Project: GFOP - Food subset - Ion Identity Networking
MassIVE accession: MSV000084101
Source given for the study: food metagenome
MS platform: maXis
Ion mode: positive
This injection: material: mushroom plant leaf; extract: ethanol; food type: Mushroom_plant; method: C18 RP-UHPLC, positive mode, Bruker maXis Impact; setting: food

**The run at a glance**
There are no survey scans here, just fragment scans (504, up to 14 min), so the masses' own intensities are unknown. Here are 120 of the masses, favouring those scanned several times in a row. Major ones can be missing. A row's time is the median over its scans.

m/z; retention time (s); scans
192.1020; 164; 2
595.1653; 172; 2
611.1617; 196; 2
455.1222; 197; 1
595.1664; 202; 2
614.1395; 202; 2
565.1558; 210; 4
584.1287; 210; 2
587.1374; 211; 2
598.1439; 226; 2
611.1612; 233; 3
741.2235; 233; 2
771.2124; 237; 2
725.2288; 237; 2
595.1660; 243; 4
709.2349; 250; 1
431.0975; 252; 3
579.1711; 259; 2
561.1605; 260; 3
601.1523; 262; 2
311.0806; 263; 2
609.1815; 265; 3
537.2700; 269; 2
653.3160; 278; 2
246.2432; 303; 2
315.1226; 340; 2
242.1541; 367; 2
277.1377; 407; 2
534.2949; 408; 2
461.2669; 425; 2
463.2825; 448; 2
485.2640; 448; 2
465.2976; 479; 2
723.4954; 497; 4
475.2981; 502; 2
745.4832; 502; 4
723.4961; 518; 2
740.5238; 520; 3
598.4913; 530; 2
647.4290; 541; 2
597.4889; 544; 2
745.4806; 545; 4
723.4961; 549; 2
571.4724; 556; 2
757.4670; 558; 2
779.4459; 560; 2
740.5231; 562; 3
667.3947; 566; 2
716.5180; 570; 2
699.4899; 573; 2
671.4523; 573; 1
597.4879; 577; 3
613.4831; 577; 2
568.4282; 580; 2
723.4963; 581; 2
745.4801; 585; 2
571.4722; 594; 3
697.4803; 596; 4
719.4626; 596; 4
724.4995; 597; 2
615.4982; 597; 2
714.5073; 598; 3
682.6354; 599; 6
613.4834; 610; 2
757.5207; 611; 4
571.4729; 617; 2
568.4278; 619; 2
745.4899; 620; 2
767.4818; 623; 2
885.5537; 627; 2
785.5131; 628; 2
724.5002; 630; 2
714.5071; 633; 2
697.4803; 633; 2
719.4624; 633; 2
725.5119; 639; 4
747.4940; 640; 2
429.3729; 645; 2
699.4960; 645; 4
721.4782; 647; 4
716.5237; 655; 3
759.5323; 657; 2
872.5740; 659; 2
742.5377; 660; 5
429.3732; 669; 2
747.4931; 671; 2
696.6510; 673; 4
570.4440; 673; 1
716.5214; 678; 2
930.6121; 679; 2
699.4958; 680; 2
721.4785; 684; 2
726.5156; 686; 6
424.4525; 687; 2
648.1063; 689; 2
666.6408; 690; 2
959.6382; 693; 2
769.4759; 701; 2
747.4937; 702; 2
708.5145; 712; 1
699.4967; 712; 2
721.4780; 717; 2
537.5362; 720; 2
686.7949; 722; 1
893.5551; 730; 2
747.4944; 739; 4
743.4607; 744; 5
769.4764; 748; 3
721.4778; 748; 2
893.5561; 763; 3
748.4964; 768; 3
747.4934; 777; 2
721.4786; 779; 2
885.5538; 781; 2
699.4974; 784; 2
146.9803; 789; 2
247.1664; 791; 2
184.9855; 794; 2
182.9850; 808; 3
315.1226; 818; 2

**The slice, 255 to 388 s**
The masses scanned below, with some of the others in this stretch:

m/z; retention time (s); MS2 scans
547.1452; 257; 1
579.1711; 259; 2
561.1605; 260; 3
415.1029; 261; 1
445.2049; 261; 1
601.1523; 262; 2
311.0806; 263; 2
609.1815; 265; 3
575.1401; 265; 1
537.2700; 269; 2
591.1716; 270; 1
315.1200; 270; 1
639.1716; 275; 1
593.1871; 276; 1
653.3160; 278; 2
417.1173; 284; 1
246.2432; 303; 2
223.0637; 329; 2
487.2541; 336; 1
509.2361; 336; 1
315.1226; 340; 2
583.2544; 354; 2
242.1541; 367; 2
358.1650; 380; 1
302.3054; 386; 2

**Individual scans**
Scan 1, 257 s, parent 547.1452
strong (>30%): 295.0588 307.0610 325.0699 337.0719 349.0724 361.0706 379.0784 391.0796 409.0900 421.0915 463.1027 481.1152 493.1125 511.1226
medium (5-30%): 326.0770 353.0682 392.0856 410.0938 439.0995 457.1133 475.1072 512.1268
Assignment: Composition C26H27O13+; not identified further.

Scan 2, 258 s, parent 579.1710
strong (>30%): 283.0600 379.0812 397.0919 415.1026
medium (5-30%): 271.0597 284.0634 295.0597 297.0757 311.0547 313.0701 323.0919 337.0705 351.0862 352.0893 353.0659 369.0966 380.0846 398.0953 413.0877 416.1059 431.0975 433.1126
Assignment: Likely isovitexin 2''-O-rhamnoside, CC1OC(OC2C(c3c(O)cc4oc(-c5ccc(O)cc5)cc(=O)c4c3O)OC(CO)C(O)C2O)C(O)C(O)C1O or a close isomer (C27H30O14, [M+H]+).
Fragment ions:
433.1126 C21H21O10+
431.0975 C21H19O10+
415.1026 C21H19O9+
413.0877 C21H17O9+
397.0919 C21H17O8+
369.0966 C20H17O7+
353.0659 C19H13O7+
351.0862 C20H15O6+
337.0705 C19H13O6+
323.0919 C19H15O5+
313.0701 C17H13O6+
311.0547 C17H11O6+
297.0757 C17H13O5+
295.0597 C17H11O5+
283.0600 C16H11O5+
271.0597 C15H11O5+

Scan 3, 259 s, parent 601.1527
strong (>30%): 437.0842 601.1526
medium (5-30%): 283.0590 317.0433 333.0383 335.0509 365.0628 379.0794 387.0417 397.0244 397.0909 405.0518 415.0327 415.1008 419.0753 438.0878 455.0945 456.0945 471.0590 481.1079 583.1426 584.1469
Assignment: Appears at about the same time as scan 2, and the two masses fit one molecule, C27H30O14, as [M+H]+ there and [M+Na]+ here. Without that clue: Vitexin-2''-O-rhamnoside, CC1OC(OC2C(c3c(O)cc(O)c4c(=O)cc(-c5ccc(O)cc5)oc34)OC(CO)C(O)C2O)C(O)C(O)C1O or a close isomer (C27H30O14, [M+Na]+).
Fragment ions:
601.1526 C27H30NaO14+ (precursor)
583.1426 C27H28NaO13+ loss of H2O
455.0945 C21H20NaO10+
437.0842 C21H18NaO9+
415.1008 C19H20NaO9+
397.0909 C21H17O8+
379.0794 C19H16NaO7+
365.0628 C18H14NaO7+
Chance of each structure for C27H30O14 [M+Na]+:
Vitexin-2''-O-rhamnoside, CC1OC(OC2C(c3c(O)cc(O)c4c(=O)cc(-c5ccc(O)cc5)oc34)OC(CO)C(O)C2O)C(O)C(O)C1O (0.48)
isovitexin 2''-O-rhamnoside, CC1OC(OC2C(c3c(O)cc4oc(-c5ccc(O)cc5)cc(=O)c4c3O)OC(CO)C(O)C2O)C(O)C(O)C1O (0.06)
none of these (0.46)

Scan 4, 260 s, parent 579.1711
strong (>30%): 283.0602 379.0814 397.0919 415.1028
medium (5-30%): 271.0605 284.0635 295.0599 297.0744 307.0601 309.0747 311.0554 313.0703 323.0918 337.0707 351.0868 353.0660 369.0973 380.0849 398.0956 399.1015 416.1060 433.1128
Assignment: Likely isovitexin 2''-O-rhamnoside, CC1OC(OC2C(c3c(O)cc4oc(-c5ccc(O)cc5)cc(=O)c4c3O)OC(CO)C(O)C2O)C(O)C(O)C1O or a close isomer (C27H30O14, [M+H]+).
Fragment ions:
433.1128 C21H21O10+
415.1028 C21H19O9+
397.0919 C21H17O8+
369.0973 C20H17O7+
353.0660 C19H13O7+
351.0868 C20H15O6+
337.0707 C19H13O6+
323.0918 C19H15O5+
313.0703 C17H13O6+
311.0554 C17H11O6+
307.0601 C18H11O5+
295.0599 C17H11O5+
283.0602 C16H11O5+
271.0605 C15H11O5+

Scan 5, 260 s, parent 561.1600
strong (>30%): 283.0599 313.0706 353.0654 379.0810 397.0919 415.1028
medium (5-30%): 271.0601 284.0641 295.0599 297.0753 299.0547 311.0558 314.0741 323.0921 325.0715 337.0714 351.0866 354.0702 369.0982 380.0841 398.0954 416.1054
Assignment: Elutes with scan 2, and together they fit one molecule, C27H30O14, as [M+H]+ there and [M+H-H2O]+ here. Going by this scan only: cassiaoccidentalin A, CC1OC(c2c(O)cc3oc(-c4ccc(O)cc4)cc(=O)c3c2O)C(OC2OC(C)C(O)C(O)C2O)C(=O)C1O or a close isomer (C27H28O13, [M+H]+).
Fragment ions:
415.1028 C21H19O9+
397.0919 C21H17O8+
379.0810 C21H15O7+
353.0654 C19H13O7+
351.0866 C20H15O6+
337.0714 C19H13O6+
325.0715 C18H13O6+
323.0921 C19H15O5+
313.0706 C17H13O6+
311.0558 C17H11O6+
299.0547 C16H11O6+
297.0753 C17H13O5+
295.0599 C17H11O5+
283.0599 C16H11O5+
271.0601 C15H11O5+
Chance of each structure for C27H28O13 [M+H]+:
cassiaoccidentalin A, CC1OC(c2c(O)cc3oc(-c4ccc(O)cc4)cc(=O)c3c2O)C(OC2OC(C)C(O)C(O)C2O)C(=O)C1O (0.17)
CC1OC(c2c(O)cc(O)c3c(=O)cc(-c4ccc(O)cc4)oc23)C(OC2OC(C)C(O)C(O)C2O)C(=O)C1O (0.04)
none of these (0.79)

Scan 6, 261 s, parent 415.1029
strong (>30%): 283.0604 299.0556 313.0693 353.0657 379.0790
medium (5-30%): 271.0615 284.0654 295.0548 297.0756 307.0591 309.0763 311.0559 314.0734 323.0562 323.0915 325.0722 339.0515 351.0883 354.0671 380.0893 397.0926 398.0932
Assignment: Composition C21H19O9+; not identified further. May be an in-source fragment.
Fragment ions:
397.0926 C21H17O8+ loss of H2O
353.0657 C19H13O7+ loss of C2H6O2
323.0915 C19H15O5+ loss of C2H4O4
311.0559 C17H11O6+
309.0763 C18H13O5+
299.0556 C16H11O6+
297.0756 C17H13O5+
283.0604 C16H11O5+

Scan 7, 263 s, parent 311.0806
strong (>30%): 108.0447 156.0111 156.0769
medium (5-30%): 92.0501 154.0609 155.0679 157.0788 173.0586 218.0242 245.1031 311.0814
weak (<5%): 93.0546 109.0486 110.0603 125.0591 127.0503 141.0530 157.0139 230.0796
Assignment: Likely Sulfadimethoxine, COc1cc(NS(=O)(=O)c2ccc(N)cc2)nc(OC)n1 (C12H14N4O4S, [M+H]+).
Fragment ions:
311.0814 C12H15N4O4S+ (precursor)
245.1031 C12H13N4O2+ loss of H2O2S
156.0769 C6H10N3O2+ (*Nc1cc(OC)nc(OC)n1)
156.0111 C6H6NO2S+ (*S(=O)(=O)c1ccc(N)cc1)
154.0609 C6H8N3O2+ (*Nc1cc(OC)nc(OC)n1)
108.0447 C6H6NO+
92.0501 C6H6N+ (*c1ccc(N)cc1)
Chance of each structure for C12H14N4O4S [M+H]+:
Sulfadimethoxine, COc1cc(NS(=O)(=O)c2ccc(N)cc2)nc(OC)n1 (0.79)
sulphamoprine, COc1cc(OC)nc(NS(=O)(=O)c2ccc(N)cc2)n1 (0.09)
Sulfadoxine, COc1ncnc(NS(=O)(=O)c2ccc(N)cc2)c1OC (0.05)
none of these (0.07)

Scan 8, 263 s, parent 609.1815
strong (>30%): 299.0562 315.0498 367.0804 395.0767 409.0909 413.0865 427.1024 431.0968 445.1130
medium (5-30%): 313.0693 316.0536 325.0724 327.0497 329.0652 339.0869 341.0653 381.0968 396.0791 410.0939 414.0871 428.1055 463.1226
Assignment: Composition C28H33O15+; not identified further.
Fragment ions:
463.1226 C22H23O11+
445.1130 C22H21O10+
431.0968 C21H19O10+
427.1024 C22H19O9+
413.0865 C21H17O9+
381.0968 C21H17O7+
367.0804 C20H15O7+
341.0653 C18H13O7+
339.0869 C19H15O6+
329.0652 C17H13O7+
327.0497 C17H11O7+
315.0498 C16H11O7+

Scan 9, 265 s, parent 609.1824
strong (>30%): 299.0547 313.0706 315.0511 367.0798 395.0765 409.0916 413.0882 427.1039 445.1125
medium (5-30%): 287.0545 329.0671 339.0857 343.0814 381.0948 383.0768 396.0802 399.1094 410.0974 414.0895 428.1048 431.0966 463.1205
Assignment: Composition C28H33O15+; not identified further.

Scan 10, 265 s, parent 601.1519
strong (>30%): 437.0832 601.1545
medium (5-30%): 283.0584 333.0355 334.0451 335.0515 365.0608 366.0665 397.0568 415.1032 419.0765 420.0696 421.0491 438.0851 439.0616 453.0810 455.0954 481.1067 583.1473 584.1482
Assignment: Elutes with scan 2, and the two masses fit one molecule, C27H30O14, as [M+H]+ there and [M+Na]+ here. Without that clue: Likely Vitexin-2''-O-rhamnoside, CC1OC(OC2C(c3c(O)cc(O)c4c(=O)cc(-c5ccc(O)cc5)oc34)OC(CO)C(O)C2O)C(O)C(O)C1O or a close isomer (C27H30O14, [M+Na]+).

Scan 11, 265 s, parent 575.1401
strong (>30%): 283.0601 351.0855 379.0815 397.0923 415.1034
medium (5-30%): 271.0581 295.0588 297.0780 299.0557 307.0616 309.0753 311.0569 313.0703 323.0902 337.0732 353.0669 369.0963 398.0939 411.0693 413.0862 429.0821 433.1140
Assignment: Level 3: related to the [M+H]+ ion of Cassiaoccidentalin A, CC1OC(c2c(O)cc3oc(-c4ccc(O)cc4)cc(=O)c3c2O)C(OC2OC(C)C(O)C(O)C2O)C(=O)C1O, with +O -H2 (+13.9793 Da). Ion C27H27O14+, neutral C27H26O14. Treat the relationship as a lead only.
Fragment ions:
429.0821 C21H17O10+
415.1034 C21H19O9+
397.0923 C21H17O8+
379.0815 C21H15O7+
369.0963 C20H17O7+
351.0855 C20H15O6+
313.0703 C17H13O6+
309.0753 C18H13O5+
299.0557 C16H11O6+
283.0601 C16H11O5+

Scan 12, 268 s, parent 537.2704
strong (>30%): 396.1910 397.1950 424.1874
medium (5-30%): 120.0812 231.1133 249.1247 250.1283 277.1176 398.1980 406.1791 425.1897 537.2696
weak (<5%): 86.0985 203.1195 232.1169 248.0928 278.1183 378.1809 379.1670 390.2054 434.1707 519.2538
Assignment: Ion C29H37N4O6+, likely [M+H]+ of C29H36N4O6; structure open.
Fragment ions:
537.2696 C29H37N4O6+ (precursor)
424.1874 C23H26N3O5+
396.1910 C22H26N3O4+
277.1176 C14H17N2O4+
231.1133 C13H15N2O2+
120.0812 C8H10N+

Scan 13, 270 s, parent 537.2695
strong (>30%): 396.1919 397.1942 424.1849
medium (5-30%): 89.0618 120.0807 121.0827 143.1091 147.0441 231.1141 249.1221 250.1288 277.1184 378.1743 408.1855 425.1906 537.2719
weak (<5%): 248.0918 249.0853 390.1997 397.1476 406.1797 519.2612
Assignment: Ion C29H37N4O6+, likely [M+H]+ of C29H36N4O6; structure open.
Fragment ions:
537.2719 C29H37N4O6+ (precursor)
519.2612 C29H35N4O5+ loss of H2O
406.1797 C28H24NO2+
396.1919 C22H26N3O4+
277.1184 C14H17N2O4+
250.1288 C10H20NO6+
248.0918 C13H14NO4+
147.0441 C9H7O2+
120.0807 C8H10N+

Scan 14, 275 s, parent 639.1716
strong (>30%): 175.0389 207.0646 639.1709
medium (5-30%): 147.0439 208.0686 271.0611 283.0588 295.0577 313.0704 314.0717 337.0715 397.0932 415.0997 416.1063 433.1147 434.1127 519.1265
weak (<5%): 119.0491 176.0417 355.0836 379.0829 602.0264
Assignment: Tentatively COc1cc(C=CC(=O)OC2C(c3c(O)cc4oc(-c5ccc(O)cc5)cc(=O)c4c3O)OC(CO)C(O)C2O)cc(OC)c1O or a related isomer (C32H30O14, [M+H]+). Class: Flavonoids.
Fragment ions:
639.1709 C32H31O14+ (precursor)
337.0715 C19H13O6+
313.0704 C17H13O6+
207.0646 C11H11O4+
175.0389 C10H7O3+
147.0439 C9H7O2+
Chance of each structure for C32H30O14 [M+H]+:
COc1cc(C=CC(=O)OC2C(c3c(O)cc4oc(-c5ccc(O)cc5)cc(=O)c4c3O)OC(CO)C(O)C2O)cc(OC)c1O (0.35)
COc1cc(C=CC(=O)Oc2cc3oc(-c4ccc(O)cc4)cc(=O)c3c(O)c2C2OC(CO)C(O)C(O)C2O)cc(OC)c1O (0.04)
COc1cc(C=CC(=O)OCC2OC(c3c(O)cc4oc(-c5ccc(O)cc5)cc(=O)c4c3O)C(O)C(O)C2O)cc(OC)c1O (in silico) (0.03)
none of these (0.58)

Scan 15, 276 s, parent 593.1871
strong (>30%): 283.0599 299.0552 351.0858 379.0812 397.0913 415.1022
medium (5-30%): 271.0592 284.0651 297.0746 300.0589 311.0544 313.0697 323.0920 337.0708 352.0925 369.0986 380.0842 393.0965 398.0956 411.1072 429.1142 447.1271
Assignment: Ion C28H33O14+, likely [M+H]+ of C28H32O14; structure open.
Fragment ions:
415.1022 C21H19O9+
411.1072 C22H19O8+
397.0913 C21H17O8+
351.0858 C20H15O6+
337.0708 C19H13O6+
323.0920 C19H15O5+
313.0697 C17H13O6+
311.0544 C17H11O6+
299.0552 C16H11O6+
283.0599 C16H11O5+
271.0592 C15H11O5+

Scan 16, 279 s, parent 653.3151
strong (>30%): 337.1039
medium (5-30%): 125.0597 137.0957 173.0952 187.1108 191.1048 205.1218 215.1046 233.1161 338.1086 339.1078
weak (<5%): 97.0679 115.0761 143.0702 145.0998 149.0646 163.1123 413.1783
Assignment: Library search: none. No confident formula. Small ions: 137.0957 C9H13O+, 125.0597 C7H9O2+.

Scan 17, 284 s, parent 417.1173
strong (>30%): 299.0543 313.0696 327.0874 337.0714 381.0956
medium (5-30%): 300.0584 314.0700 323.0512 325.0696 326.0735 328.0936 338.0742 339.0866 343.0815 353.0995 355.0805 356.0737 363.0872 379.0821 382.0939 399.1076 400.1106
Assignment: Tentatively CC1OC(c2c(O)cc(O)c3c(=O)cc(-c4ccc(O)c(O)c4)oc23)CC(O)C1O or a related isomer (C21H20O9, [M+H]+). Class: Flavonoids.
Fragment ions:
399.1076 C21H19O8+ loss of H2O
363.0872 C21H15O6+ loss of 3 H2O
355.0805 C19H15O7+ loss of C2H6O2
343.0815 C18H15O7+ loss of C3H6O2
339.0866 C19H15O6+ loss of C2H6O3
337.0714 C19H13O6+
299.0543 C16H11O6+
Chance of each structure for C21H20O9 [M+H]+:
CC1OC(c2c(O)cc(O)c3c(=O)cc(-c4ccc(O)c(O)c4)oc23)CC(O)C1O (0.13)
CC1OC(c2c(O)cc3oc(-c4ccc(O)c(O)c4)cc(=O)c3c2O)CC(O)C1O (0.04)
none of these (0.83)

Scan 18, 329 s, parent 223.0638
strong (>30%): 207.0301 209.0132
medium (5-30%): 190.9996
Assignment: Likely metal adduct ion.

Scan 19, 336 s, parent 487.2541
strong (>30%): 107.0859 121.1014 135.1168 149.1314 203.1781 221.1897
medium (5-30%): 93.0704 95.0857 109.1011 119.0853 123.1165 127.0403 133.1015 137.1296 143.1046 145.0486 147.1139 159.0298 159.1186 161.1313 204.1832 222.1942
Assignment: Composition C24H39O10+; not identified further.
Fragment ions:
221.1897 C15H25O+
159.0298 C6H7O5+
145.0486 C6H9O4+
135.1168 C10H15+
133.1015 C10H13+
123.1165 C9H15+
121.1014 C9H13+
119.0853 C9H11+
109.1011 C8H13+
107.0859 C8H11+
95.0857 C7H11+
93.0704 C7H9+

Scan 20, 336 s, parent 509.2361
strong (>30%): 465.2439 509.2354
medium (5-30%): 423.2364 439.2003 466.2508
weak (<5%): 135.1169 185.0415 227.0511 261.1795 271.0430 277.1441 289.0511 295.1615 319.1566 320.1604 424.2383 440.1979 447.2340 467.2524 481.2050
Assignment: Ion C24H38NaO10+, likely [M+Na]+ of C24H38O10; structure open.

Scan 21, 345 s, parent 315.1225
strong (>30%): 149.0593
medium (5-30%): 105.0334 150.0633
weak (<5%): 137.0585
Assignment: Likely Diethylene glycol dibenzoate, O=C(OCCOCCOC(=O)c1ccccc1)c1ccccc1 or a close isomer (C18H18O5, [M+H]+).
Fragment ions:
149.0593 C9H9O2+
105.0334 C7H5O+
Chance of each structure for C18H18O5 [M+H]+:
Diethylene glycol dibenzoate, O=C(OCCOCCOC(=O)c1ccccc1)c1ccccc1 (0.42)
none of these (0.58)

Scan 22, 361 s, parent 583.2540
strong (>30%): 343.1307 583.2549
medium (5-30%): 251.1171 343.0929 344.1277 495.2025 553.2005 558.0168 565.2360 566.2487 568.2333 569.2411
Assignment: Best ion formula, uncertain: C33H35N4O6+.
Fragment ions:
583.2549 C33H35N4O6+ (precursor)
569.2411 C32H33N4O6+ loss of CH2
568.2333 C32H32N4O6+•
495.2025 C29H27N4O4+ loss of C4H8O2
344.1277 C22H18NO3+
343.1307 C21H17N3O2+•
343.0929 C17H15N2O6+
251.1171 C16H15N2O+
Chance of each structure for C33H34N4O6 [M+H]+:
C=CC1=C(C)C(=O)NC1=Cc1[nH]c(C=c2[nH]c(=CC3=NC(=O)C(C)=C3CCC(=O)O)c(CCC(=O)O)c2C)c(C=C)c1C (0.16)
C=CC1=C(C)C(=O)NC1=CC1=NC2=Cc3c(C)c(CCC(=O)O)c(C=C4NC(=O)C(C)=C4CCC(=O)O)n3CCC2=C1C (0.09)
C=CC1=C(C)C(=Cc2[nH]c(C=c3[nH]c(=CC4=NC(=O)C(C)=C4CCC(=O)O)c(CCC(=O)O)c3C)c(C)c2C=C)NC1=O (in silico) (0.03)
none of these (0.72)

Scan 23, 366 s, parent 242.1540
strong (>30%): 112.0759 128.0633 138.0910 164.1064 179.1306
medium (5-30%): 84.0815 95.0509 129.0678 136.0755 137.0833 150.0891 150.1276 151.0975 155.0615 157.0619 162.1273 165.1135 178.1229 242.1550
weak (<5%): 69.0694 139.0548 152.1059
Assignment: Composition C16H20NO+; not identified further.
Fragment ions:
242.1550 C16H20NO+ (precursor)
179.1306 C11H17NO+•
178.1229 C11H16NO+ loss of C5H4
164.1064 C10H14NO+ loss of C6H6
162.1273 C11H16N+ loss of C5H4O
150.1276 C10H16N+ loss of C6H4O
139.0548 C11H7+
138.0910 C8H12NO+
136.0755 C8H10NO+
112.0759 C6H10NO+
84.0815 C5H10N+
69.0694 C5H9+

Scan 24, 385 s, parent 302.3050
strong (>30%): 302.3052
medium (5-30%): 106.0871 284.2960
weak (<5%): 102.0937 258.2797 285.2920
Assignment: Composition C18H40NO2+; not identified further.

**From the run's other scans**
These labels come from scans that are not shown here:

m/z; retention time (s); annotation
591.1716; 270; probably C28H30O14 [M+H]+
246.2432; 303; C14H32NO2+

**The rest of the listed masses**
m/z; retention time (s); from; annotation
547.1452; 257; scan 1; probably C26H27O13+
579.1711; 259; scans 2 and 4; likely isovitexin 2''-O-rhamnoside or an isomer, C27H30O14 [M+H]+
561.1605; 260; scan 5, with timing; cassiaoccidentalin A or an isomer, C27H28O13 [M+H]+, though it may just be [M+H-H2O]+ of the molecule that gives 579.1711 (likely isovitexin 2''-O-rhamnoside or an isomer)
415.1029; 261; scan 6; C21H19O9+
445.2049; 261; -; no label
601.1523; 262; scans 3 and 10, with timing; Vitexin-2''-O-rhamnoside or an isomer, C27H30O14 [M+Na]+, though it may just be [M+Na]+ of the molecule that gives 579.1711 (likely isovitexin 2''-O-rhamnoside or an isomer)
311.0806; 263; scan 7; likely Sulfadimethoxine, C12H14N4O4S [M+H]+, often an added standard
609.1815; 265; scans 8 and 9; C28H33O15+
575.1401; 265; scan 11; probably C27H26O14 [M+H]+
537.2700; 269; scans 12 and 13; probably C29H36N4O6 [M+H]+
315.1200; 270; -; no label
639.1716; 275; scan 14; tentatively COc1cc(C=CC(=O)OC2C(c3c(O)cc4oc(-c5ccc(O)cc5)cc(=O)c4c3O)OC(CO)C(O)C2O)cc(OC)c1O or an isomer, C32H30O14 [M+H]+
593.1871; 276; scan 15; probably C28H32O14 [M+H]+
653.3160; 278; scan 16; no label
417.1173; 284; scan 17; tentatively CC1OC(c2c(O)cc(O)c3c(=O)cc(-c4ccc(O)c(O)c4)oc23)CC(O)C1O or an isomer, C21H20O9 [M+H]+
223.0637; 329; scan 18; probably a metal adduct ion
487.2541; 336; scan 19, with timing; probably [M+H]+ of the molecule that gives 509.2361 (C24H38O10)
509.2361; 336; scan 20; probably C24H38O10 [M+Na]+
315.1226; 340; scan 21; likely Diethylene glycol dibenzoate or an isomer, C18H18O5 [M+H]+, usually a lab contaminant
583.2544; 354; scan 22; tentatively C33H35N4O6+
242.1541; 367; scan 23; C16H20NO+
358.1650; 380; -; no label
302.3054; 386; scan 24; probably C18H40NO2+

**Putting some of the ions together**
- At 336 s, 2 masses probably come from one molecule, C24H38O10: 509.2361 [M+Na]+ and 487.2541 [M+H]+.